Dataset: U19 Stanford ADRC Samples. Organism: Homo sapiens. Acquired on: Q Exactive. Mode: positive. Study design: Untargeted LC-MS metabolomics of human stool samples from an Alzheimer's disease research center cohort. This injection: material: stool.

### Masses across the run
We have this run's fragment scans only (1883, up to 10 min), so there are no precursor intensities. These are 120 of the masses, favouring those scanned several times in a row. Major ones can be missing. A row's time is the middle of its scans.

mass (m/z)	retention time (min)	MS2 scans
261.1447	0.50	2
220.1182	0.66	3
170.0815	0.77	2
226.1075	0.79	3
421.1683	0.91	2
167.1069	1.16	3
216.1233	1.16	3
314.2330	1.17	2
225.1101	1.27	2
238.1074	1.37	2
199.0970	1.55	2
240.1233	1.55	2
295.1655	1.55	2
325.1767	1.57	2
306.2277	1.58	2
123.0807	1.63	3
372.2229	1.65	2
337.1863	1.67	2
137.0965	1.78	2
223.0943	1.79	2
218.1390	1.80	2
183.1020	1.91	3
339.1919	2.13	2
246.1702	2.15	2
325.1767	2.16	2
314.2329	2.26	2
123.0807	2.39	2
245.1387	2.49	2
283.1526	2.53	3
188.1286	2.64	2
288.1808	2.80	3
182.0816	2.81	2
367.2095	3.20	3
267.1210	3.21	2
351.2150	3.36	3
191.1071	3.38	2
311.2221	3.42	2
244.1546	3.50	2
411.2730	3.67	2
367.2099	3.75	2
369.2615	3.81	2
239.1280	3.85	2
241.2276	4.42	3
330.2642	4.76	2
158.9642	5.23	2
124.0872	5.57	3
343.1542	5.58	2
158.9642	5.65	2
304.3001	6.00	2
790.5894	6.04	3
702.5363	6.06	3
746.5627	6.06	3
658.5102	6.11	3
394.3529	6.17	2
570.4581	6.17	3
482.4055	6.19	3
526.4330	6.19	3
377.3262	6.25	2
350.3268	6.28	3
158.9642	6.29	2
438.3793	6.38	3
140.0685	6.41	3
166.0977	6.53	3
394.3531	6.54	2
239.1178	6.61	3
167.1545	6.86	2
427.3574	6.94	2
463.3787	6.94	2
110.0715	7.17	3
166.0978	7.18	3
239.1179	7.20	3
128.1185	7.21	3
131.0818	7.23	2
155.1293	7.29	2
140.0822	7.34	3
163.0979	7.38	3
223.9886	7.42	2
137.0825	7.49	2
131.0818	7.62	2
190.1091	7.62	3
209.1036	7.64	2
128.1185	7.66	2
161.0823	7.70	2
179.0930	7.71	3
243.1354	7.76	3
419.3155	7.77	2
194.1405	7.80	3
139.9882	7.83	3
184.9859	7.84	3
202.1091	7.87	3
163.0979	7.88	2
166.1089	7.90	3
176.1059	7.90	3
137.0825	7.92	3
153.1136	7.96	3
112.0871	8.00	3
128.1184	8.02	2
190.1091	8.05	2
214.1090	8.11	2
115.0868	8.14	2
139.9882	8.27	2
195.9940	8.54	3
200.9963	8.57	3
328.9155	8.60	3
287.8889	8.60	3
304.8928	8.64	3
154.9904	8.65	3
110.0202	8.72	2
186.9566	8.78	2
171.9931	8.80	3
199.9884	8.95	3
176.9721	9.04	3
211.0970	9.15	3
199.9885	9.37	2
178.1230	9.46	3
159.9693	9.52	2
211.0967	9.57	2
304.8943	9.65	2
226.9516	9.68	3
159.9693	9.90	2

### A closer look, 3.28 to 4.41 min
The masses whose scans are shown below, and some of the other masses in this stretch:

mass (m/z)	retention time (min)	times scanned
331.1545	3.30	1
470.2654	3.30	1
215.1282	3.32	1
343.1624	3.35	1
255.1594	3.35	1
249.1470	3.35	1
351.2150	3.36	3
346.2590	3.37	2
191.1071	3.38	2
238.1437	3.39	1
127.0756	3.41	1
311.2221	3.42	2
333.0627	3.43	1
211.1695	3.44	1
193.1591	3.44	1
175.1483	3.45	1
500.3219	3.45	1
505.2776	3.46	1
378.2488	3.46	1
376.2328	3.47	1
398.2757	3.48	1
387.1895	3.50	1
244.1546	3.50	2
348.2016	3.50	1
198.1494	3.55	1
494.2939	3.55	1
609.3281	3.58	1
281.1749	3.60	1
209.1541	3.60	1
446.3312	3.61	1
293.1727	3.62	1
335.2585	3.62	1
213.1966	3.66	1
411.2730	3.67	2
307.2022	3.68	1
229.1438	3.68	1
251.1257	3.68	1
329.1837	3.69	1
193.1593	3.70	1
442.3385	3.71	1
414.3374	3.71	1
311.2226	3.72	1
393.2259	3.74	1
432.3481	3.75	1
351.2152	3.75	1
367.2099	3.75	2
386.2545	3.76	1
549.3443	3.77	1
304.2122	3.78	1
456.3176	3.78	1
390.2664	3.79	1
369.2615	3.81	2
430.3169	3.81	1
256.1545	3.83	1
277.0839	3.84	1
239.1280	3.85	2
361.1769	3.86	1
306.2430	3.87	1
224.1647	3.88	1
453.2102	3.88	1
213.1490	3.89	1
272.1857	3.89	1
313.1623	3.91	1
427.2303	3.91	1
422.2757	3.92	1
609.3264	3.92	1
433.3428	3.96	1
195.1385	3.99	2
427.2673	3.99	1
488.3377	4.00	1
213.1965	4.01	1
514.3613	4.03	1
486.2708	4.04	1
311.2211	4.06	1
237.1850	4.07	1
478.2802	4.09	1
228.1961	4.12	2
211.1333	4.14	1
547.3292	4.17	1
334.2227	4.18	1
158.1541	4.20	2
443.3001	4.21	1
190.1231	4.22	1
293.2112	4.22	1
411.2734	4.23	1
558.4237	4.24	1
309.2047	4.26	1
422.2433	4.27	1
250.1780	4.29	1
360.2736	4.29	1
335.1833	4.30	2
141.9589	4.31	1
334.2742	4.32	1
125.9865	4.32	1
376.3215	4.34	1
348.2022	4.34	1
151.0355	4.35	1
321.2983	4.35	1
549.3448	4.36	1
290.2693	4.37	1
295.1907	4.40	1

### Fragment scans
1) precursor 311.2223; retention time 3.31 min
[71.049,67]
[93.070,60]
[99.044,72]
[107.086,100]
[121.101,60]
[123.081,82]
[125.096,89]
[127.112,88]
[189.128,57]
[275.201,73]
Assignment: Precursor loses 2 H2O to 275.201. Low-mass fragments fit 127.112 C8H15O+, 125.096 C8H13O+, 123.081 C8H11O+, 121.101 C9H13+, 107.086 C8H11+, 99.044 C5H7O2+, 93.070 C7H9+, 71.049 C4H7O+. Formula: undetermined. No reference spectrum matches.

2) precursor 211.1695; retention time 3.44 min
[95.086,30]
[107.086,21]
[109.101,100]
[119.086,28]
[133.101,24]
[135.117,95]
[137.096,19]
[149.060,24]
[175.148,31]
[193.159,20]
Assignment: The ion is C13H23O2+.
Annotated peaks: 193.159 C13H21O+; 175.148 C13H19+; 137.096 C9H13O+; 135.117 C10H15+; 133.101 C10H13+; 109.101 C8H13+; 107.086 C8H11+; 95.086 C7H11+

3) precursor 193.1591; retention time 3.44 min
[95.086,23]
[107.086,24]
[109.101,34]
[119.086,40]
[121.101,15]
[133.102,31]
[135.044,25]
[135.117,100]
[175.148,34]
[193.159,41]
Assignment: The ion is C13H21O+.
Annotated peaks: 193.159 precursor; 175.148 C13H19+; 135.117 C10H15+; 133.102 C10H13+; 121.101 C9H13+; 119.086 C9H11+; 109.101 C8H13+; 107.086 C8H11+; 95.086 C7H11+

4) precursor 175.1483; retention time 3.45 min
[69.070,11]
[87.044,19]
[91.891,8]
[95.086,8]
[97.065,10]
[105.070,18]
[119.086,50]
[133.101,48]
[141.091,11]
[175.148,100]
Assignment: The ion is C13H19+.
Annotated peaks: 175.148 precursor; 133.101 C10H13+; 119.086 C9H11+; 105.070 C8H9+; 95.086 C7H11+; 69.070 C5H9+

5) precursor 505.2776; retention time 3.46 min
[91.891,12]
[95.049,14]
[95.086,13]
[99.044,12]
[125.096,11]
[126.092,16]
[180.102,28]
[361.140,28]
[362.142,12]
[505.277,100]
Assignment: Likely formula C26H42O8 ([M+Na]+, ion C26H42NaO8+). This ion alone may not settle the call.
Annotated peaks: 505.277 precursor; 125.096 C8H13O+; 99.044 C5H7O2+; 95.086 C7H11+; 95.049 C6H7O+

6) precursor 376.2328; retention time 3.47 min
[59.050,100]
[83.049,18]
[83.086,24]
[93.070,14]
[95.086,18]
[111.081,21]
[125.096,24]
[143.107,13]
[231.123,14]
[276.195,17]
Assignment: Likely formula C18H30O7 ([M+NH4]+, ion C18H34NO7+).
Annotated peaks: 276.195 C17H26NO2+; 231.123 C11H19O5+; 143.107 C8H15O2+; 125.096 C8H13O+; 111.081 C7H11O+; 95.086 C7H11+; 93.070 C7H9+; 83.086 C6H11+; 83.049 C5H7O+; 59.050 C3H7O+

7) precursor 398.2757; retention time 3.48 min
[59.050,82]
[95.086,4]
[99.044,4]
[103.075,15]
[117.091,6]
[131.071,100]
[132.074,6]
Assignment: Likely formula C18H36O8 ([M+NH4]+, ion C18H40NO8+). Likely class: Organooxygen compounds.
Annotated peaks: 131.071 C6H11O3+; 117.091 C6H13O2+; 103.075 C5H11O2+; 99.044 C5H7O2+; 95.086 C7H11+; 59.050 C3H7O+
Ranked candidates for C18H36O8 [M+NH4]+: CC(O)COC(C)COC(C)COC(C)COC(C)COC(C)C(=O)O (in silico) (20%); CC(O)COC(C)COC(C)COC(C)C(=O)OC(C)COC(C)CO (3%); not listed (77%)

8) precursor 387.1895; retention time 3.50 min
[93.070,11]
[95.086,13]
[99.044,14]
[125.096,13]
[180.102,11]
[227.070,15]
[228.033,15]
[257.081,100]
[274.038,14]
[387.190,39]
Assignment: Low-mass fragments fit 125.096 C8H13O+, 99.044 C5H7O2+, 95.086 C7H11+, 93.070 C7H9+. Formula: undetermined. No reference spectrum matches.

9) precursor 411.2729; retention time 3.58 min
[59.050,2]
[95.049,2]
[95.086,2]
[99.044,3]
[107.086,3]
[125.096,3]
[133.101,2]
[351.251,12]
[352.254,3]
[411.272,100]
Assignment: Likely formula C21H40O6 ([M+Na]+, ion C21H40NaO6+).
Annotated peaks: 411.272 precursor; 351.251 C19H36NaO4+; 133.101 C10H13+; 125.096 C8H13O+; 107.086 C8H11+; 99.044 C5H7O2+; 95.086 C7H11+; 95.049 C6H7O+; 59.050 C3H7O+

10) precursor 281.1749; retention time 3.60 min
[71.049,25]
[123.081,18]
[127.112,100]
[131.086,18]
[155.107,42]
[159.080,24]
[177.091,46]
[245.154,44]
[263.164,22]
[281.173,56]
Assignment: Precursor loses H2O to 263.164, 2 H2O to 245.154. Candidate ion formulas, none certain: C16H25O4+, score 0.86. Assuming C16H25O4+: assigned product ions: 263.164 C16H23O3+, 245.154 C16H21O2+, 177.091 C11H13O2+, 155.107 C9H15O2+, 131.086 C10H11+, 127.112 C8H15O+, 123.081 C8H11O+, 71.049 C4H7O+. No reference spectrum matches.

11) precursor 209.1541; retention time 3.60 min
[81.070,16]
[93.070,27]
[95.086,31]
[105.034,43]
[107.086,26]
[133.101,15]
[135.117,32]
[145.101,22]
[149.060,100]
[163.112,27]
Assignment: Likely formula C13H20O2 ([M+H]+, ion C13H21O2+).
Annotated peaks: 163.112 C11H15O+; 145.101 C11H13+; 135.117 C10H15+; 133.101 C10H13+; 107.086 C8H11+; 105.034 C7H5O+; 95.086 C7H11+; 93.070 C7H9+; 81.070 C6H9+
Ranked candidates for C13H20O2 [M+H]+: CC(=O)C=CC12OC1(C)CCCC2(C)C (12%); CC1=CC(=O)CC(C)(C)C1C=CC(C)O (6%); not listed (82%)

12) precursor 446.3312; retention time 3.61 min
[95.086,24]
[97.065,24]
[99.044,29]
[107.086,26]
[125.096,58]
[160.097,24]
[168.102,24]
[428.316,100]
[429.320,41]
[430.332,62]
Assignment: Low-mass fragments fit 160.097 C7H14NO3+, 125.096 C8H13O+, 107.086 C8H11+, 99.044 C5H7O2+, 97.065 C6H9O+, 95.086 C7H11+. Formula: undetermined. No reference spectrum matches.

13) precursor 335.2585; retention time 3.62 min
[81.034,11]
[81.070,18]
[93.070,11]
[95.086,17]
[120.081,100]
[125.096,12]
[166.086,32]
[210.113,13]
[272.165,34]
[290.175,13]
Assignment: Low-mass fragments fit 125.096 C8H13O+, 120.081 C8H10N+, 95.086 C7H11+, 93.070 C7H9+, 81.070 C6H9+, 81.034 C5H5O+. Formula: undetermined. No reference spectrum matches.

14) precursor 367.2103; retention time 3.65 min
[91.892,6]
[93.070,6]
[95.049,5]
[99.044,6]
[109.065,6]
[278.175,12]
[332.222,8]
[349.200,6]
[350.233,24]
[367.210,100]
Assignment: Precursor loses H2O to 349.200. Low-mass fragments fit 109.065 C7H9O+, 99.044 C5H7O2+, 95.049 C6H7O+, 93.070 C7H9+. Formula: undetermined. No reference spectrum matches.

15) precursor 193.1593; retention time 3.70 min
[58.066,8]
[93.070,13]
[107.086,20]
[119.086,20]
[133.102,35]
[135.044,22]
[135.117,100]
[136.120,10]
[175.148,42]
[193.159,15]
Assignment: Likely formula C13H20O ([M+H]+, ion C13H21O+).
Annotated peaks: 193.159 precursor; 175.148 C13H19+; 135.117 C10H15+; 133.102 C10H13+; 119.086 C9H11+; 107.086 C8H11+; 93.070 C7H9+
Ranked candidates for C13H20O [M+H]+: Ionone, CC(=O)C=CC1C(C)=CCCC1(C)C (8%); 1-(3-methyl-6-prop-1-en-2-ylcyclohex-2-en-1-yl)propan-2-one, C=C(C)C1CCC(C)=CC1CC(C)=O (5%); pseudoionone, CC(=O)C=CC=C(C)CCC=C(C)C (4%); not listed (83%)

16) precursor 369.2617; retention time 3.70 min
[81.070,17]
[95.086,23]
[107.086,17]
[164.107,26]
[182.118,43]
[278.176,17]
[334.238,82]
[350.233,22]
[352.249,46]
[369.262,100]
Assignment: Low-mass fragments fit 164.107 C10H14NO+, 107.086 C8H11+, 95.086 C7H11+, 81.070 C6H9+. Formula: undetermined. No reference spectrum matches.

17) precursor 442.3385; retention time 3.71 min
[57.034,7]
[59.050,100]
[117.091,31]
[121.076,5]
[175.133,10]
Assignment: Likely PPG (7), CC(O)COC(C)COC(C)COC(C)COC(C)COC(C)COC(C)CO (C21H44O8, [M+NH4]+). Likely class: Organooxygen compounds.
Annotated peaks: 175.133 C9H19O3+; 117.091 C6H13O2+; 59.050 C3H7O+; 57.034 C3H5O+
Ranked candidates for C21H44O8 [M+NH4]+: PPG (7), CC(O)COC(C)COC(C)COC(C)COC(C)COC(C)COC(C)CO (70%); CC(O)COCC(C)OCC(C)OCC(C)OCC(C)OCC(C)OCC(C)O (5%); not listed (25%)

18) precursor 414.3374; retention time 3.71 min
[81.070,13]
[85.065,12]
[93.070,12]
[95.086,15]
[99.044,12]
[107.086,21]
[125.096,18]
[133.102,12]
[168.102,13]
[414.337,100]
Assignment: Tentative composition C27H44NO2+. This ion alone may not settle the call.
Annotated peaks: 414.337 precursor; 168.102 C9H14NO2+; 133.102 C10H13+; 125.096 C8H13O+; 107.086 C8H11+; 99.044 C5H7O2+; 95.086 C7H11+; 93.070 C7H9+; 85.065 C5H9O+; 81.070 C6H9+

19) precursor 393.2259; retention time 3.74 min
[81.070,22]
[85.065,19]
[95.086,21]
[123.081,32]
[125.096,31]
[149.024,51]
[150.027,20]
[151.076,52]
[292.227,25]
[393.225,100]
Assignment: Candidate ion formulas, none certain: C22H33O6+, score 0.62. Assuming C22H33O6+: peaks explained: 151.076 C9H11O2+, 149.024 C8H5O3+, 125.096 C8H13O+, 123.081 C8H11O+, 95.086 C7H11+, 85.065 C5H9O+, 81.070 C6H9+. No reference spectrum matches.

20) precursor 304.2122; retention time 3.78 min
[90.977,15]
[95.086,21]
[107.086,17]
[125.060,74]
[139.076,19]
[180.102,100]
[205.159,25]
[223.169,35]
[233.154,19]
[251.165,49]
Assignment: Likely formula C15H26O5 ([M+NH4]+, ion C15H30NO5+).
Annotated peaks: 251.165 C15H23O3+; 233.154 C15H21O2+; 223.169 C14H23O2+; 205.159 C14H21O+; 139.076 C8H11O2+; 125.060 C7H9O2+; 107.086 C8H11+; 95.086 C7H11+
Ranked candidates for C15H26O5 [M+NH4]+: 7-oxopentadecanedioic acid, O=C(O)CCCCCCCC(=O)CCCCCC(=O)O (11%); not listed (89%)

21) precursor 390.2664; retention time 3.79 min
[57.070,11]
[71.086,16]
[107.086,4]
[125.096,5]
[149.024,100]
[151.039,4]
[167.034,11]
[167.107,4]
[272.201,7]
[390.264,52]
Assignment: Tentative composition C23H36NO4+.
Annotated peaks: 390.264 precursor; 272.201 C18H26NO+; 167.107 C10H15O2+; 167.034 C8H7O4+; 151.039 C8H7O3+; 149.024 C8H5O3+; 125.096 C8H13O+; 107.086 C8H11+; 71.086 C5H11+; 57.070 C4H9+

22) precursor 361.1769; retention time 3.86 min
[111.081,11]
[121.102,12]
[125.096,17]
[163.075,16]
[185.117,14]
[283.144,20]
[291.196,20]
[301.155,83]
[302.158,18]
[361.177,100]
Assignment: Precursor loses C2H4O2 to 301.155. Candidate ion formulas, none certain: C19H25N2O5+, score 0.64. Top candidate: [M+H]+ of C19H24N2O5. Assuming C19H25N2O5+: fragment formulas: 301.155 C17H21N2O3+, 283.144 C17H19N2O2+, 185.117 C10H17O3+, 163.075 C10H11O2+, 125.096 C8H13O+, 121.102 C9H13+, 111.081 C7H11O+. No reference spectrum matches.

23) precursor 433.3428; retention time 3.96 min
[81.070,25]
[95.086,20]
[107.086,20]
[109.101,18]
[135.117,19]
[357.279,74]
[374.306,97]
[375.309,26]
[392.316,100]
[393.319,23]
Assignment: Tentative composition C26H45N2O3+. This ion alone may not settle the call.
Annotated peaks: 392.316 C24H42NO3+; 374.306 C24H40NO2+; 357.279 C24H37O2+; 135.117 C10H15+; 109.101 C8H13+; 107.086 C8H11+; 95.086 C7H11+; 81.070 C6H9+

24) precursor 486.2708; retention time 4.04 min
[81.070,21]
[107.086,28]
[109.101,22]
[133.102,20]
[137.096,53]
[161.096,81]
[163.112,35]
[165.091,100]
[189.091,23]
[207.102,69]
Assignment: Likely formula C24H36O9 ([M+NH4]+, ion C24H40NO9+).
Annotated peaks: 207.102 C12H15O3+; 189.091 C12H13O2+; 165.091 C10H13O2+; 163.112 C11H15O+; 161.096 C11H13O+; 137.096 C9H13O+; 133.102 C10H13+; 109.101 C8H13+; 107.086 C8H11+; 81.070 C6H9+

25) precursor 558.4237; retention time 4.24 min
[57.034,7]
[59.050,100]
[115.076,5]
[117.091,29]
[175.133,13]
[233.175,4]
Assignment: Likely PPG (9), CC(O)COC(C)COC(C)COC(C)COC(C)COC(C)COC(C)COC(C)COC(C)CO (C27H56O10, [M+NH4]+). Likely class: Organooxygen compounds.
Annotated peaks: 233.175 C12H25O4+; 175.133 C9H19O3+; 117.091 C6H13O2+; 115.076 C6H11O2+; 59.050 C3H7O+; 57.034 C3H5O+
Ranked candidates for C27H56O10 [M+NH4]+: PPG (9), CC(O)COC(C)COC(C)COC(C)COC(C)COC(C)COC(C)COC(C)COC(C)CO (90%); not listed (10%)

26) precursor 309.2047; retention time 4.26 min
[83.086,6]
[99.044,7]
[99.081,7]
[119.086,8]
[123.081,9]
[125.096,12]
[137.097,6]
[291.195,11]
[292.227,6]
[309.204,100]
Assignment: Precursor loses H2O to 291.195. Low-mass fragments fit 137.097 C9H13O+, 125.096 C8H13O+, 123.081 C8H11O+, 119.086 C9H11+, 99.081 C6H11O+, 99.044 C5H7O2+, 83.086 C6H11+. Formula: undetermined. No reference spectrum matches.

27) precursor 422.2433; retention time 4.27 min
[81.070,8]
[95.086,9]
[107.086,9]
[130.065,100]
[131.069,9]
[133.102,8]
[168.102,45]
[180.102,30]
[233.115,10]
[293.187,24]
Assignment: Tentative composition C25H32N3O3+.
Annotated peaks: 293.187 C16H25N2O3+; 180.102 C10H14NO2+; 168.102 C9H14NO2+; 133.102 C10H13+; 130.065 C9H8N+; 107.086 C8H11+; 95.086 C7H11+; 81.070 C6H9+

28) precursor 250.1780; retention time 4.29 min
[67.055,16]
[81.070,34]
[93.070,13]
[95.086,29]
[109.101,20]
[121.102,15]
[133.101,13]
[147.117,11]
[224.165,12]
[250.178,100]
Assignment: [M+Na]+ of C13H25NO2; a weak lead is 13-aminotridec-8-enoic acid, NCCCCC=CCCCCCCC(=O)O or something close to it. Likely class: Fatty Acyls. This ion alone may not settle the call.
Annotated peaks: 250.178 precursor; 147.117 C11H15+; 133.101 C10H13+; 121.102 C9H13+; 109.101 C8H13+; 95.086 C7H11+; 93.070 C7H9+; 81.070 C6H9+; 67.055 C5H7+

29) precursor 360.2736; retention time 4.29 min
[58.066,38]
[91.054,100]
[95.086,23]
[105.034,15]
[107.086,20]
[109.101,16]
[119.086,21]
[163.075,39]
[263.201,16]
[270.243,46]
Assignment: Tentative composition C19H38NO5+. The call may need more than this one scan.
Annotated peaks: 270.243 C16H32NO2+; 263.201 C17H27O2+; 163.075 C10H11O2+; 119.086 C9H11+; 109.101 C8H13+; 107.086 C8H11+; 105.034 C7H5O+; 95.086 C7H11+; 91.054 C7H7+

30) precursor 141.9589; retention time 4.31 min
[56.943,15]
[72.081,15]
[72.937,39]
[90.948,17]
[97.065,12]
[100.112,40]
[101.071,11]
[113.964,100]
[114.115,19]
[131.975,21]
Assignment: Likely inorganic or metal-containing ion. This scan alone may not settle the call.

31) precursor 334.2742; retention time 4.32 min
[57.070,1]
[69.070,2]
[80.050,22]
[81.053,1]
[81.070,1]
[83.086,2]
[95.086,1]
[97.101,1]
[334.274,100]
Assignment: [M]+ of C21H36NO2; probably 16-pyridin-1-ium-1-ylhexadecanoic acid, O=C(O)CCCCCCCCCCCCCCC[n+]1ccccc1 or a near isomer.
Annotated peaks: 334.274 precursor; 97.101 C7H13+; 95.086 C7H11+; 83.086 C6H11+; 81.070 C6H9+; 80.050 C5H6N+; 69.070 C5H9+; 57.070 C4H9+

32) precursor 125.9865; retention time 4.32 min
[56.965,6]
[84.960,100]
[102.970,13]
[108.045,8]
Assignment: Reads as calcium adduct ion (CaC3H4NO2+).

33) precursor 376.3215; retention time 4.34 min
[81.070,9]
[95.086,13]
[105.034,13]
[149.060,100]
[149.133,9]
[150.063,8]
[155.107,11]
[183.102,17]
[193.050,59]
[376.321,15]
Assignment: Tentative composition C24H42NO2+.
Annotated peaks: 376.321 precursor; 155.107 C9H15O2+; 149.133 C11H17+; 149.060 C9H9O2+; 105.034 C7H5O+; 95.086 C7H11+; 81.070 C6H9+

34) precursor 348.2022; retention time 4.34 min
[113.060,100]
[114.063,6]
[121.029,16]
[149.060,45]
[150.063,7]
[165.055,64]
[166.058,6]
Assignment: Likely Tetraethylene glycol dimethacrylate, C=C(C)C(=O)OCCOCCOCCOCCOC(=O)C(=C)C (C16H26O7, [M+NH4]+).
Annotated peaks: 165.055 C9H9O3+; 149.060 C9H9O2+; 121.029 C7H5O2+; 113.060 C6H9O2+ (piece *CCOC(=O)C(=C)C)
Ranked candidates for C16H26O7 [M+NH4]+: Tetraethylene glycol dimethacrylate, C=C(C)C(=O)OCCOCCOCCOCCOC(=O)C(=C)C (75%); not listed (25%)

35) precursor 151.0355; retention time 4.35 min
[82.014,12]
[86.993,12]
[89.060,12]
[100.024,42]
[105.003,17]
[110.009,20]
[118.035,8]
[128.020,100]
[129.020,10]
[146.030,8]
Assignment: Reads as magnesium adduct ion (MgC5H7N2O2+).

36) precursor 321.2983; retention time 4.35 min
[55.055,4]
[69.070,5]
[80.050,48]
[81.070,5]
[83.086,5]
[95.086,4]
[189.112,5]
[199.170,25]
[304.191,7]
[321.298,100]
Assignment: Likely formula C21H38NO ([M]+, ion C21H38NO+). Likely class: Pyridines and derivatives. The selected precursor is its M+1 isotope peak.

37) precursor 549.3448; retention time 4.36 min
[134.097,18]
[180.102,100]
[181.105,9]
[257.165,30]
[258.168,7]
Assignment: Low-mass fragments fit 134.097 C9H12N+. Candidate ion formulas, none certain: C32H45N4O4+, score 0.11. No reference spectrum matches.

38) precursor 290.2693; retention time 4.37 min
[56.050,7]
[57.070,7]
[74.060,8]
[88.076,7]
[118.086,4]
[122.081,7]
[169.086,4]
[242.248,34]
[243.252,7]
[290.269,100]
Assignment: Likely formula C16H35NO3 ([M+H]+, ion C16H36NO3+). Likely class: Organonitrogen compounds.
Annotated peaks: 290.269 precursor; 242.248 C15H32NO+; 122.081 C4H12NO3+; 118.086 C5H12NO2+; 88.076 C4H10NO+; 74.060 C3H8NO+; 57.070 C4H9+; 56.050 C3H6N+
Ranked candidates for C16H35NO3 [M+H]+: N,N-bis(2-hydroxyethyl)dodecan-1-amine oxide, CCCCCCCCCCCC[N+]([O-])(CCO)CCO (49%); not listed (51%)

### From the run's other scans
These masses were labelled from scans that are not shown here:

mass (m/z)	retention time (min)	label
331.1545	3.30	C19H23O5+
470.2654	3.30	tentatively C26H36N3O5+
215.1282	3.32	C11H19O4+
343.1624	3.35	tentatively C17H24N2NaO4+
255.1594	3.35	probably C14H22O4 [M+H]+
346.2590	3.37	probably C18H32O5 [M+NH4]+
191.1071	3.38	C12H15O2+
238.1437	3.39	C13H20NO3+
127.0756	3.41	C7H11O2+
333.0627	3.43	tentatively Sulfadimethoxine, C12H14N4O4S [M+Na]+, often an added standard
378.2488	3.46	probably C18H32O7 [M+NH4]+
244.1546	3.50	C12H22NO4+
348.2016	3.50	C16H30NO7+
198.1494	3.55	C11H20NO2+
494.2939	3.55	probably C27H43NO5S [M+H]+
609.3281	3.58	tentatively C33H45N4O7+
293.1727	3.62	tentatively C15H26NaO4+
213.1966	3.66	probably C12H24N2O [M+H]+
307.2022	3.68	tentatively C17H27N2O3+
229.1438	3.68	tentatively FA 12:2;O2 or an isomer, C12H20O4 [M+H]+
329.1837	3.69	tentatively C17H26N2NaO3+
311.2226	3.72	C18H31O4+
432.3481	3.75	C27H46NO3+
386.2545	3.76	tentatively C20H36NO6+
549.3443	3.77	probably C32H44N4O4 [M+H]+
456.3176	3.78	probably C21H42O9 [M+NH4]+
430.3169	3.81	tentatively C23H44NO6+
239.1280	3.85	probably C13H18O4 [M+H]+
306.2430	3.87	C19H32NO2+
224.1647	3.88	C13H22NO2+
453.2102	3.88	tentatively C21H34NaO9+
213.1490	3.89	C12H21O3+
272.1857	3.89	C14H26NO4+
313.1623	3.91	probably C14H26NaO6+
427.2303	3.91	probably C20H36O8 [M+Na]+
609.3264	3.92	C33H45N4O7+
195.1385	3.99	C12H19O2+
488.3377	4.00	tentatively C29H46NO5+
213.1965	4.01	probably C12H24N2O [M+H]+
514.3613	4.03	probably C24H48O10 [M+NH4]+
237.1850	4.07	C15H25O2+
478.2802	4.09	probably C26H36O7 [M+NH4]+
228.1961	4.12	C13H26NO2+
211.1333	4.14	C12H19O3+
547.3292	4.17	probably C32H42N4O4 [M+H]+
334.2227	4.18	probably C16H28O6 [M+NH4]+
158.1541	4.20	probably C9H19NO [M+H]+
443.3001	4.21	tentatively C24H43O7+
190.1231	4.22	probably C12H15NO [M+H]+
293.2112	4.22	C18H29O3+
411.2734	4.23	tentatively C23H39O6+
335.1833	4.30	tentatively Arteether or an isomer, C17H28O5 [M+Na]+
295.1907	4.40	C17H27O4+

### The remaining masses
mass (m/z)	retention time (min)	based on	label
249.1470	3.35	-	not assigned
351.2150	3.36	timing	probably [M+Na]+ of the molecule that gives 346.2590 (C18H32O5)
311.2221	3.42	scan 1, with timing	probably [M+H-H2O]+ of the molecule that gives 346.2590 (C18H32O5)
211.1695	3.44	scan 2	C13H23O2+
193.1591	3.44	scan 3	C13H21O+
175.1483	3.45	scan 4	C13H19+
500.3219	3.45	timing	probably [M+NH4]+ of the molecule that gives 505.2776 (C26H42O8)
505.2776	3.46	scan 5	probably C26H42O8 [M+Na]+
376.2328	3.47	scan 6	probably C18H30O7 [M+NH4]+
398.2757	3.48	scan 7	probably C18H36O8 [M+NH4]+
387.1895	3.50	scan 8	not assigned
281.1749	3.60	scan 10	not assigned
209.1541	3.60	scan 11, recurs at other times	probably C13H20O2 [M+H]+ (perhaps background, or a peak's tail)
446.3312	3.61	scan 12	not assigned
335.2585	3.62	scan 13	not assigned
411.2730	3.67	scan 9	probably C21H40O6 [M+Na]+
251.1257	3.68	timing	probably [M+Na]+ of the molecule that gives 229.1438 (tentatively FA 12:2;O2 or an isomer)
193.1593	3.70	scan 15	probably C13H20O [M+H]+
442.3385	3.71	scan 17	likely PPG (7), C21H44O8 [M+NH4]+, usually a lab contaminant
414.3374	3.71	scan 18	tentatively C27H44NO2+
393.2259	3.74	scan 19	not assigned
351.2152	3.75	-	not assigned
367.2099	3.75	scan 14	not assigned
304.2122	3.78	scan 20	probably C15H26O5 [M+NH4]+
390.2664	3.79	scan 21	tentatively C23H36NO4+
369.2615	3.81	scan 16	not assigned
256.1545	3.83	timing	probably [M+NH4]+ of the molecule that gives 239.1280 (C13H18O4)
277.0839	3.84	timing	probably [M+K]+ of the molecule that gives 239.1280 (C13H18O4)
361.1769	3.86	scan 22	not assigned
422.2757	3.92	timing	probably [M+NH4]+ of the molecule that gives 427.2303 (C20H36O8)
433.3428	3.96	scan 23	tentatively C26H45N2O3+
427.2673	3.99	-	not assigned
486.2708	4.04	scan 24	probably C24H36O9 [M+NH4]+
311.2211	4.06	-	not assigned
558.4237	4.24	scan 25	likely PPG (9), C27H56O10 [M+NH4]+, usually a lab contaminant
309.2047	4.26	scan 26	not assigned
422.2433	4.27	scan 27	tentatively C25H32N3O3+
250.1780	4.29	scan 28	tentatively 13-aminotridec-8-enoic acid or an isomer, C13H25NO2 [M+Na]+
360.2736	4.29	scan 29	tentatively C19H38NO5+
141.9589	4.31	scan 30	probably an inorganic or metal-containing ion
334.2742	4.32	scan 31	likely 16-pyridin-1-ium-1-ylhexadecanoic acid or an isomer, C21H36NO2 [M]+
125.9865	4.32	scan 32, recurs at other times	probably a calcium adduct ion (perhaps background, or a peak's tail)
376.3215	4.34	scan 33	tentatively C24H42NO2+
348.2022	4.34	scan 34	likely Tetraethylene glycol dimethacrylate, C16H26O7 [M+NH4]+, usually a lab contaminant
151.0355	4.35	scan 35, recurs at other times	probably a magnesium adduct ion (perhaps background, or a peak's tail)
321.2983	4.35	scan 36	perhaps an isotope peak of C21H38NO+
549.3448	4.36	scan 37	not assigned
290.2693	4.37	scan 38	probably C16H35NO3 [M+H]+

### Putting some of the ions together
- At 3.37 min, 3 masses probably come from one molecule, C18H32O5: 346.2590 [M+NH4]+, 351.2150 [M+Na]+ and 311.2221 [M+H-H2O]+.
- At 3.46 min, 2 masses probably come from one molecule, C26H42O8: 505.2776 [M+Na]+ and 500.3219 [M+NH4]+.
- At 3.68 min, 2 masses probably come from one molecule, tentatively FA 12:2;O2 or an isomer (C12H20O4): 229.1438 [M+H]+ and 251.1257 [M+Na]+.
- At 3.85 min, 3 masses probably come from one molecule, C13H18O4: 239.1280 [M+H]+, 256.1545 [M+NH4]+ and 277.0839 [M+K]+.
- At 3.91 min, 2 masses probably come from one molecule, C20H36O8: 427.2303 [M+Na]+ and 422.2757 [M+NH4]+.